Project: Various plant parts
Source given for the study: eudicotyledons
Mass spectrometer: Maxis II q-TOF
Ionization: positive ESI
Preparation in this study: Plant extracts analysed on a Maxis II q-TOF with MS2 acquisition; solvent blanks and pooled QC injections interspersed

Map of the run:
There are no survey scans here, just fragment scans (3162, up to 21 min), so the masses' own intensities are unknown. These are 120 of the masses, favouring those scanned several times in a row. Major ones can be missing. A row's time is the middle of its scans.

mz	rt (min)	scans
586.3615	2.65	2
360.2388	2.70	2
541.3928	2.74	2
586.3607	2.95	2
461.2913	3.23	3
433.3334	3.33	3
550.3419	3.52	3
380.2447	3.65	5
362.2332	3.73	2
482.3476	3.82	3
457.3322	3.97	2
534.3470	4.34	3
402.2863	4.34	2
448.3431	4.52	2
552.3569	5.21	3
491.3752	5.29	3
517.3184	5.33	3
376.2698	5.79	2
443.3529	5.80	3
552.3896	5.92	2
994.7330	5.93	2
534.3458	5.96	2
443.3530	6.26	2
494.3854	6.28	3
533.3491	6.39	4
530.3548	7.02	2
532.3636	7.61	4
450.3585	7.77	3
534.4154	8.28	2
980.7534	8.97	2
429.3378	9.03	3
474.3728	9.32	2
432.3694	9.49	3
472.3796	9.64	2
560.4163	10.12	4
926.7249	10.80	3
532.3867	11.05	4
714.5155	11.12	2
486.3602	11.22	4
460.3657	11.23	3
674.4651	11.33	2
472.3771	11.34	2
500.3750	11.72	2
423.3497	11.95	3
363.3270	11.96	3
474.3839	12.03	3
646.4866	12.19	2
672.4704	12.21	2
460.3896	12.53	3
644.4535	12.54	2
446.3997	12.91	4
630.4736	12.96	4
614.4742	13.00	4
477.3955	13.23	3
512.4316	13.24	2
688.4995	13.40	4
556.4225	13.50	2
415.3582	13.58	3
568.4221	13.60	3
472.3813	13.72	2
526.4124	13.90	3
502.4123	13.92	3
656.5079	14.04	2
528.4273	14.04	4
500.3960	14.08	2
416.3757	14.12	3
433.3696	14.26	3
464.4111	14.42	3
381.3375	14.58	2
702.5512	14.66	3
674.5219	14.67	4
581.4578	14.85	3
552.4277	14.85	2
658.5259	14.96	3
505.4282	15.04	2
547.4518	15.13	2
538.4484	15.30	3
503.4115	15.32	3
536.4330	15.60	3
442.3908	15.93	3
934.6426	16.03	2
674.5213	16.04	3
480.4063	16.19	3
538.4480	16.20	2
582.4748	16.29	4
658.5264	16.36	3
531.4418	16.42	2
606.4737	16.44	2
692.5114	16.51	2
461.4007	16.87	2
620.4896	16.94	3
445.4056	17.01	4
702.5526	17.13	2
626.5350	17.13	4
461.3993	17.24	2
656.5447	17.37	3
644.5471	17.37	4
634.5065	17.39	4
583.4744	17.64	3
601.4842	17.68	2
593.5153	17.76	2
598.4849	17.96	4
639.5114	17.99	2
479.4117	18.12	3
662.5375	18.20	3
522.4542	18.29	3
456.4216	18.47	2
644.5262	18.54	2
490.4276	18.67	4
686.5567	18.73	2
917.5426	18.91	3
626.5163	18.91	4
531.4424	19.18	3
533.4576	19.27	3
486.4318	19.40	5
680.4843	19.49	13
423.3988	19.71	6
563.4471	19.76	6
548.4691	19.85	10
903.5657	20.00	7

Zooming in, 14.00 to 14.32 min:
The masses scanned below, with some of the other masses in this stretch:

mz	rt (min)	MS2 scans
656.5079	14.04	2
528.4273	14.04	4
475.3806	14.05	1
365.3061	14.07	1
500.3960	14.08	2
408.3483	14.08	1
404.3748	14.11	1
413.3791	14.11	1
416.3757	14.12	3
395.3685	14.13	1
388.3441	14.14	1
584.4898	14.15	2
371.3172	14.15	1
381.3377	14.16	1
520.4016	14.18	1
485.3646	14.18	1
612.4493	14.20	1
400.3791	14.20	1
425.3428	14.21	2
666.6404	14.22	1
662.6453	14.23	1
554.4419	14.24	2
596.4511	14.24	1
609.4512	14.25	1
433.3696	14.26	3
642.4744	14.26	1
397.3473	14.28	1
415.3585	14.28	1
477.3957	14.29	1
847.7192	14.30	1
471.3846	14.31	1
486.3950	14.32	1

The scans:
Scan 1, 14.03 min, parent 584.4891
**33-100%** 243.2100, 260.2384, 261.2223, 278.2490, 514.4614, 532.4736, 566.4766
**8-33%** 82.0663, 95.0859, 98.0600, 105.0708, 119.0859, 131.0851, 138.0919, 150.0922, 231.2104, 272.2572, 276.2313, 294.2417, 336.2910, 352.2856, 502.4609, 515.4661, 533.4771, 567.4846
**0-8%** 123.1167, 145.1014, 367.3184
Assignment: Likely formula C34H65NO6 ([M+H]+, ion C34H66NO6+).
Peak formulas, by exact mass:
- 82.0663: C5H8N+
- 95.0859: C7H11+
- 98.0600: C5H8NO+
- 105.0708: C8H9+
- 119.0859: C9H11+
- 131.0851: C10H11+
- 138.0919: C8H12NO+
- 145.1014: C11H13+
- 150.0922: C9H12NO+
- 231.2104: C17H27+
- 260.2384: C18H30N+
- 261.2223: C18H29O+
- 278.2490: C18H32NO+
- 336.2910: C21H38NO2+
- 352.2856: C21H38NO3+
- 566.4766: C34H64NO5+ (H2O lost)

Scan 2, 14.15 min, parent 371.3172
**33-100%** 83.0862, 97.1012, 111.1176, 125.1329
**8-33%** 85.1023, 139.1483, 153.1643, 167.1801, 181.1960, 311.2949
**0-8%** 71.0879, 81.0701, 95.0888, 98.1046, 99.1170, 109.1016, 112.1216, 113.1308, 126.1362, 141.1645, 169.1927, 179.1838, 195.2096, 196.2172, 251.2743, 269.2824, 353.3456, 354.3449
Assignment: Likely formula C22H42O4 ([M+H]+, ion C22H43O4+).
Peak formulas, by exact mass:
- 83.0862: C6H11+
- 85.1023: C6H13+
- 97.1012: C7H13+
- 99.1170: C7H15+
- 111.1176: C8H15+
- 125.1329: C9H17+
- 139.1483: C10H19+
- 153.1643: C11H21+
- 167.1801: C12H23+
- 181.1960: C13H25+
- 251.2743: C18H35+
- 311.2949: C20H39O2+ (C2H4O2 lost)

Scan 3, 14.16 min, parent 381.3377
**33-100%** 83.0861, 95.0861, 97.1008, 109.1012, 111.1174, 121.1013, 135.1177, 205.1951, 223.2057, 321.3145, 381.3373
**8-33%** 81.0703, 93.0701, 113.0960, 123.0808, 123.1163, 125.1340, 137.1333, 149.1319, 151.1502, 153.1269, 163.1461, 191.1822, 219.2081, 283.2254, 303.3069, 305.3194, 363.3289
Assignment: Composition C24H45O3+; not identified further.
Peak formulas, by exact mass:
- 81.0703: C6H9+
- 83.0861: C6H11+
- 93.0701: C7H9+
- 95.0861: C7H11+
- 97.1008: C7H13+
- 109.1012: C8H13+
- 111.1174: C8H15+
- 113.0960: C7H13O+
- 123.0808: C8H11O+
- 125.1340: C9H17+
- 137.1333: C10H17+
- 153.1269: C10H17O+
- 205.1951: C15H25+
- 223.2057: C15H27O+
- 303.3069: C22H39+ (C2H6O3 lost)
- 305.3194: C22H41+ (C2H4O3 lost)
- 321.3145: C22H41O+ (C2H4O2 lost)
- 363.3289: C24H43O2+ (H2O lost)
- 381.3373: C24H45O3+ (precursor)

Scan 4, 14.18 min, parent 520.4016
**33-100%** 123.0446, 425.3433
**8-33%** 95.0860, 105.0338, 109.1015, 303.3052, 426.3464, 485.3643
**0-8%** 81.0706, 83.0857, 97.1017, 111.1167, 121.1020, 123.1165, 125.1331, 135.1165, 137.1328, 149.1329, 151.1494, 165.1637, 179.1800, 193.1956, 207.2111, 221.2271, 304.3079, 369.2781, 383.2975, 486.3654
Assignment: Likely formula C31H50O5 ([M+NH4]+, ion C31H54NO5+).
Peak formulas, by exact mass:
- 81.0706: C6H9+
- 95.0860: C7H11+
- 97.1017: C7H13+
- 105.0338: C7H5O+
- 109.1015: C8H13+
- 111.1167: C8H15+
- 123.0446: C7H7O2+
- 137.1328: C10H17+
- 151.1494: C11H19+
- 303.3052: C22H39+
- 425.3433: C29H45O2+
- 485.3643: C31H49O4+ (H2O + NH3 lost)

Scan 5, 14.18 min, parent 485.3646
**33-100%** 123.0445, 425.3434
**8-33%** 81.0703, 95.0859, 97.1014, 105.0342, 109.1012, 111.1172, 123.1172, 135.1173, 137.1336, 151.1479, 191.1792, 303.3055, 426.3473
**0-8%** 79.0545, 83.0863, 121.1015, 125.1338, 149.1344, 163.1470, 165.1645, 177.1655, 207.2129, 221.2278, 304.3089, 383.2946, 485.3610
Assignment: Appears at about the same time as scan 4, and together they fit one molecule, C31H50O5, as [M+NH4]+ there and [M+H-H2O]+ here. So this ion is probably C31H49O4+.
Peak formulas, by exact mass:
- 79.0545: C6H7+
- 81.0703: C6H9+
- 83.0863: C6H11+
- 95.0859: C7H11+
- 97.1014: C7H13+
- 105.0342: C7H5O+
- 109.1012: C8H13+
- 111.1172: C8H15+
- 123.0445: C7H7O2+
- 137.1336: C10H17+
- 151.1479: C11H19+
- 165.1645: C12H21+
- 177.1655: C13H21+
- 191.1792: C14H23+
- 207.2129: C15H27+
- 303.3055: C22H39+
- 425.3434: C29H45O2+ (C2H4O2 lost)
- 485.3610: C31H49O4+ (precursor)

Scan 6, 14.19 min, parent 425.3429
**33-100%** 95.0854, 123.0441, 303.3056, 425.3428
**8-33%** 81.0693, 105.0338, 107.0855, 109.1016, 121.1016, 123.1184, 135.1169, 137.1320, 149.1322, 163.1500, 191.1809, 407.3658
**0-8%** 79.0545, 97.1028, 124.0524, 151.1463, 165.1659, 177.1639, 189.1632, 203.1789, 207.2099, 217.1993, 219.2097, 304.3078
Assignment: Likely formula C29H44O2 ([M+H]+, ion C29H45O2+).
Peak formulas, by exact mass:
- 79.0545: C6H7+
- 81.0693: C6H9+
- 95.0854: C7H11+
- 105.0338: C7H5O+
- 107.0855: C8H11+
- 109.1016: C8H13+
- 123.0441: C7H7O2+
- 137.1320: C10H17+
- 177.1639: C13H21+
- 191.1809: C14H23+
- 203.1789: C15H23+
- 303.3056: C22H39+
- 425.3428: C29H45O2+ (precursor)

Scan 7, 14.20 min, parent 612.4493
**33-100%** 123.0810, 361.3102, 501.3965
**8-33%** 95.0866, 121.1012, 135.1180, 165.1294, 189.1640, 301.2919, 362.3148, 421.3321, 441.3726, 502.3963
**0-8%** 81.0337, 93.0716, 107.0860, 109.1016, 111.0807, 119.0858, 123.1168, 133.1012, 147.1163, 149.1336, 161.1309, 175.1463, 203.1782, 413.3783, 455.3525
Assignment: Small ions: 119.0858 C9H11+, 109.1016 C8H13+, 107.0860 C8H11+, 95.0866 C7H11+. No confident formula. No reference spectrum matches.

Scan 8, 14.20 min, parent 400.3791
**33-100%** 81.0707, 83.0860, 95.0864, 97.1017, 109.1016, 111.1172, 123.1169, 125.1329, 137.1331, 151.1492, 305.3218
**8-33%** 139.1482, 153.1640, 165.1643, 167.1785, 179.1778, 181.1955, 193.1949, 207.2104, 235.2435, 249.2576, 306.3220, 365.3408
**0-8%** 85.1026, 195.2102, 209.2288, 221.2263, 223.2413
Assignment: Likely formula C24H46O3 ([M+NH4]+, ion C24H50NO3+).
Peak formulas, by exact mass:
- 81.0707: C6H9+
- 83.0860: C6H11+
- 95.0864: C7H11+
- 97.1017: C7H13+
- 109.1016: C8H13+
- 111.1172: C8H15+
- 125.1329: C9H17+
- 137.1331: C10H17+
- 139.1482: C10H19+
- 151.1492: C11H19+
- 153.1640: C11H21+
- 165.1643: C12H21+
- 181.1955: C13H25+
- 193.1949: C14H25+
- 195.2102: C14H27+
- 207.2104: C15H27+
- 305.3218: C22H41+
- 365.3408: C24H45O2+ (H2O + NH3 lost)

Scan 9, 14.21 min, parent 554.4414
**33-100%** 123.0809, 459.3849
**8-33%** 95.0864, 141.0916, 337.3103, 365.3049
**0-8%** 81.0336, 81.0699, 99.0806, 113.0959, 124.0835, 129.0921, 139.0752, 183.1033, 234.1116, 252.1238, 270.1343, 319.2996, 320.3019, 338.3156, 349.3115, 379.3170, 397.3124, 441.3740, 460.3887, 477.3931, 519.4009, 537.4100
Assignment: Likely formula C32H56O6 ([M+NH4]+, ion C32H60NO6+).
Peak formulas, by exact mass:
- 95.0864: C7H11+
- 99.0806: C6H11O+
- 123.0809: C8H11O+
- 141.0916: C8H13O2+
- 319.2996: C22H39O+
- 337.3103: C22H41O2+
- 365.3049: C23H41O3+
- 441.3740: C30H49O2+
- 459.3849: C30H51O3+
- 477.3931: C30H53O4+ (C2H7NO2 lost)

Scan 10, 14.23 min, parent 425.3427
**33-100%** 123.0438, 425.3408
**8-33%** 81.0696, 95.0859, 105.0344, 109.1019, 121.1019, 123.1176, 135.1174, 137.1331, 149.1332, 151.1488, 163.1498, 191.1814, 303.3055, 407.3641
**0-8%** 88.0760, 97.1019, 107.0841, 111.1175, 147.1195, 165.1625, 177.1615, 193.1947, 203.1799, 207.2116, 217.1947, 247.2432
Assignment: Likely formula C29H44O2 ([M+H]+, ion C29H45O2+).
Peak formulas, by exact mass:
- 81.0696: C6H9+
- 95.0859: C7H11+
- 97.1019: C7H13+
- 105.0344: C7H5O+
- 109.1019: C8H13+
- 111.1175: C8H15+
- 123.0438: C7H7O2+
- 137.1331: C10H17+
- 151.1488: C11H19+
- 191.1814: C14H23+
- 193.1947: C14H25+
- 203.1799: C15H23+
- 207.2116: C15H27+
- 217.1947: C16H25+
- 247.2432: C18H31+
- 303.3055: C22H39+
- 425.3408: C29H45O2+ (precursor)

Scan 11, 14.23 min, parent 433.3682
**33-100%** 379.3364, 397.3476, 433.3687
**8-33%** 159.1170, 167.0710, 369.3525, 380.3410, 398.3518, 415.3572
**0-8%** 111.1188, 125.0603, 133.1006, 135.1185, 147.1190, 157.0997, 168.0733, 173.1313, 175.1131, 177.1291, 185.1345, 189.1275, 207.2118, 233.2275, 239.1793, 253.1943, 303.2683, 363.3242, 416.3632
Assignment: Likely formula C28H48O3 ([M+H]+, ion C28H49O3+). Class: Steroids and steroid derivatives.
Peak formulas, by exact mass:
- 125.0603: C7H9O2+
- 167.0710: C9H11O3+
- 177.1291: C12H17O+
- 303.2683: C21H35O+
- 369.3525: C27H45+ (CH2O2 + H2O lost)
- 379.3364: C28H43+ (3 H2O lost)
- 397.3476: C28H45O+ (2 H2O lost)
- 415.3572: C28H47O2+ (H2O lost)
- 433.3687: C28H49O3+ (precursor)

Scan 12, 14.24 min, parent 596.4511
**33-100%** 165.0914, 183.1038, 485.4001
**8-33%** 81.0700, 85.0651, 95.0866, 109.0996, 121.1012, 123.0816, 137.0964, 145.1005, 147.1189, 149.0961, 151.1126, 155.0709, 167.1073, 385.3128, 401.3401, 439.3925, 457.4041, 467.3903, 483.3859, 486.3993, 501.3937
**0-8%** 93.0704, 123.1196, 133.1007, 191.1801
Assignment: Small ions: 123.0816 C8H11O+, 95.0866 C7H11+, 93.0704 C7H9+, 81.0700 C6H9+. Tentative formulas, best first: C32H63NNaO7+ 0.16. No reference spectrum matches.

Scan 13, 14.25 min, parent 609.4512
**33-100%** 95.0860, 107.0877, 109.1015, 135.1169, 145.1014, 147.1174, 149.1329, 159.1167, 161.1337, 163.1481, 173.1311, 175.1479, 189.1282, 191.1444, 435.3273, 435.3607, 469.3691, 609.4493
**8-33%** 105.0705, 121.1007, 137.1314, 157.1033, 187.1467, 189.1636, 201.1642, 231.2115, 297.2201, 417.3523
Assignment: Best ion formula, uncertain: C39H61O5+.
Peak formulas, by exact mass:
- 95.0860: C7H11+
- 105.0705: C8H9+
- 109.1015: C8H13+
- 145.1014: C11H13+
- 189.1282: C13H17O+
- 189.1636: C14H21+
- 191.1444: C13H19O+
- 201.1642: C15H21+
- 231.2115: C17H27+
- 417.3523: C31H45+
- 435.3273: C30H43O2+
- 469.3691: C31H49O3+
- 609.4493: C39H61O5+ (precursor)

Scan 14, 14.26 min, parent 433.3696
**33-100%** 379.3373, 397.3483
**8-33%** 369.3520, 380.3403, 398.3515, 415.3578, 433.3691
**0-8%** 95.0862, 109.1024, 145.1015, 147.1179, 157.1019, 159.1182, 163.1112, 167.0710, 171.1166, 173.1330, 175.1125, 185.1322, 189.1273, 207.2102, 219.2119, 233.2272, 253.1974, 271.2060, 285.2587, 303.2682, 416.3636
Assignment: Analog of cholestan-6-oxo-3,5-diol (LMST01010126) (CC(C)CCCC(C)C1CCC2C3CC(=O)C4(O)CC(O)CCC4(C)C3CCC12C); mass difference +14.0157, +CH2. (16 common, 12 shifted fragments) Formula C28H48O3, [M+H]+. The formula is firmer than the structure.
Peak formulas, by exact mass:
- 95.0862: C7H11+
- 109.1024: C8H13+
- 145.1015: C11H13+
- 157.1019: C12H13+
- 171.1166: C13H15+
- 173.1330: C13H17+
- 175.1125: C12H15O+
- 185.1322: C14H17+
- 189.1273: C13H17O+
- 207.2102: C15H27+
- 219.2119: C16H27+
- 369.3520: C27H45+ (CH2O2 + H2O lost)
- 379.3373: C28H43+ (3 H2O lost)
- 397.3483: C28H45O+ (2 H2O lost)
- 415.3578: C28H47O2+ (H2O lost)
- 433.3691: C28H49O3+ (precursor)

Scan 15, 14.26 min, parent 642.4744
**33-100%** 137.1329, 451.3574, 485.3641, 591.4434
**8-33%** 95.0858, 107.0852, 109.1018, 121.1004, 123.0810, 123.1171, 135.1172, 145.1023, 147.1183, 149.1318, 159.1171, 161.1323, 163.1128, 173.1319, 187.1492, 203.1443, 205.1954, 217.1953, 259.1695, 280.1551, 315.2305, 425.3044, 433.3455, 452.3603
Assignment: Small ions: 163.1128 C11H15O+, 145.1023 C11H13+, 137.1329 C10H17+, 109.1018 C8H13+, 95.0858 C7H11+. No confident formula. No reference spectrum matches.

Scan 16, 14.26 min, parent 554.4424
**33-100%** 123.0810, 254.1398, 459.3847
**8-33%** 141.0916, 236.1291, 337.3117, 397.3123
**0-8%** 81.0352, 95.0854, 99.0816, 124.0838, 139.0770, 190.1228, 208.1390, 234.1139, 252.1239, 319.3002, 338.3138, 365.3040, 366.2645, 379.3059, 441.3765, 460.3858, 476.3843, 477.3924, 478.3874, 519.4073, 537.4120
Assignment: Best ion formula, uncertain: C32H60NO6+.
Peak formulas, by exact mass:
- 95.0854: C7H11+
- 123.0810: C8H11O+
- 141.0916: C8H13O2+
- 236.1291: C13H18NO3+
- 252.1239: C13H18NO4+
- 254.1398: C13H20NO4+
- 319.3002: C22H39O+
- 337.3117: C22H41O2+
- 365.3040: C23H41O3+
- 366.2645: C21H36NO4+
- 379.3059: C20H43O6+
- 441.3765: C30H49O2+
- 459.3847: C30H51O3+

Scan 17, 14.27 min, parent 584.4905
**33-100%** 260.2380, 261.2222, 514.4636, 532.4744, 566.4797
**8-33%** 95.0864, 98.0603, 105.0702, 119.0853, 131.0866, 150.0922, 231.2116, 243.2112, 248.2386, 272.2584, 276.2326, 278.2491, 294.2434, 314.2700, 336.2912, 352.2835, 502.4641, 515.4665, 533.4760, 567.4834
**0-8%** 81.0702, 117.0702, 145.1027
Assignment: Likely formula C34H65NO6 ([M+H]+, ion C34H66NO6+).
Peak formulas, by exact mass:
- 81.0702: C6H9+
- 95.0864: C7H11+
- 98.0603: C5H8NO+
- 105.0702: C8H9+
- 117.0702: C9H9+
- 119.0853: C9H11+
- 131.0866: C10H11+
- 145.1027: C11H13+
- 150.0922: C9H12NO+
- 231.2116: C17H27+
- 243.2112: C18H27+
- 248.2386: C17H30N+
- 260.2380: C18H30N+
- 261.2222: C18H29O+
- 272.2584: C16H34NO2+
- 276.2326: C18H30NO+
- 278.2491: C18H32NO+
- 294.2434: C18H32NO2+
- 314.2700: C18H36NO3+
- 336.2912: C21H38NO2+
- 502.4641: C33H60NO2+
- 566.4797: C34H64NO5+ (H2O lost)

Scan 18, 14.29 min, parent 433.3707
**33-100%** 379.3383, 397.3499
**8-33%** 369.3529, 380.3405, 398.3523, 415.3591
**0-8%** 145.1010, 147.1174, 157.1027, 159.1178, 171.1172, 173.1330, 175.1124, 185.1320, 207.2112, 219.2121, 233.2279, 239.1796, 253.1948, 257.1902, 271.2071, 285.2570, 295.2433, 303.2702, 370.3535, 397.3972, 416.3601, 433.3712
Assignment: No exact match. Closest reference: cholestan-6-oxo-3,5-diol (LMST01010126), CC(C)CCCC(C)C1CCC2C3CC(=O)C4(O)CC(O)CCC4(C)C3CCC12C ([M+H]+ 419.3520), shifted by +14.0157 (+CH2). 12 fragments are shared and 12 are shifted. So [M+H]+ of C28H48O3. The scaffold is a hypothesis.
Peak formulas, by exact mass:
- 145.1010: C11H13+
- 157.1027: C12H13+
- 171.1172: C13H15+
- 173.1330: C13H17+
- 175.1124: C12H15O+
- 185.1320: C14H17+
- 207.2112: C15H27+
- 219.2121: C16H27+
- 369.3529: C27H45+ (CH2O2 + H2O lost)
- 379.3383: C28H43+ (3 H2O lost)
- 397.3499: C28H45O+ (2 H2O lost)
- 415.3591: C28H47O2+ (H2O lost)
- 433.3712: C28H49O3+ (precursor)

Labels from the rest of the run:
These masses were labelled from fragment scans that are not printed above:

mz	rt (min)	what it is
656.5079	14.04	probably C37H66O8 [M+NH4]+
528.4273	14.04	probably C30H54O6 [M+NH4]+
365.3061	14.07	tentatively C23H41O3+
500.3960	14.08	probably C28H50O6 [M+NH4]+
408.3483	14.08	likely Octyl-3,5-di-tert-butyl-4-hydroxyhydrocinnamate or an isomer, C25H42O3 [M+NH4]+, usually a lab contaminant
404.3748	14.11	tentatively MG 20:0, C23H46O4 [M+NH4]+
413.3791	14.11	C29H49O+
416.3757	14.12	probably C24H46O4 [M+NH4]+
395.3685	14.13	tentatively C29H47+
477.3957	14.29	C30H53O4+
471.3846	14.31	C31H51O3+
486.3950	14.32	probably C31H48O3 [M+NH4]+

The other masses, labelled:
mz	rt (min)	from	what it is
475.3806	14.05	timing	probably [M+H-2H2O]+ of the molecule that gives 528.4273 (C30H54O6)
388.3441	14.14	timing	probably [M+NH4]+ of the molecule that gives 371.3172 (C22H42O4)
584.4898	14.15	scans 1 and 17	probably C34H65NO6 [M+H]+
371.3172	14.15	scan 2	probably C22H42O4 [M+H]+
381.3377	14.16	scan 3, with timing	probably [M+H-H2O]+ of the molecule that gives 416.3757 (C24H46O4)
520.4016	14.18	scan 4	probably C31H50O5 [M+NH4]+
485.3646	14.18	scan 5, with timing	probably [M+H-H2O]+ of the molecule that gives 520.4016 (C31H50O5)
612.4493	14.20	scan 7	unknown
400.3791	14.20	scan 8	probably C24H46O3 [M+NH4]+
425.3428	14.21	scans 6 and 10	probably C29H44O2 [M+H]+
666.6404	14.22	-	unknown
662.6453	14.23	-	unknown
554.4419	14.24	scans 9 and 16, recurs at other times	probably C32H56O6 [M+NH4]+ (perhaps background, or a peak's tail)
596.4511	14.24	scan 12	unknown
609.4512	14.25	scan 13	tentatively C39H61O5+
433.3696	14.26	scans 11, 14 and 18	probably C28H48O3 [M+H]+
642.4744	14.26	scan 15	unknown
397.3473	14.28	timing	probably [M+H-2H2O]+ of the molecule that gives 433.3696 (C28H48O3)
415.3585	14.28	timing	probably [M+H-H2O]+ of the molecule that gives 433.3696 (C28H48O3)
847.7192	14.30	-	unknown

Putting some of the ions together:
- At 14.04 min, 2 masses probably come from one molecule, C30H54O6: 528.4273 [M+NH4]+ and 475.3806 [M+H-2H2O]+.
- At 14.12 min, 2 masses probably come from one molecule, C24H46O4: 416.3757 [M+NH4]+ and 381.3377 [M+H-H2O]+.
- At 14.15 min, 2 masses probably come from one molecule, C22H42O4: 371.3172 [M+H]+ and 388.3441 [M+NH4]+.
- At 14.18 min, 2 masses probably come from one molecule, C31H50O5: 520.4016 [M+NH4]+ and 485.3646 [M+H-H2O]+.
- At 14.26 min, 3 masses probably come from one molecule, C28H48O3: 433.3696 [M+H]+, 415.3585 [M+H-H2O]+ and 397.3473 [M+H-2H2O]+.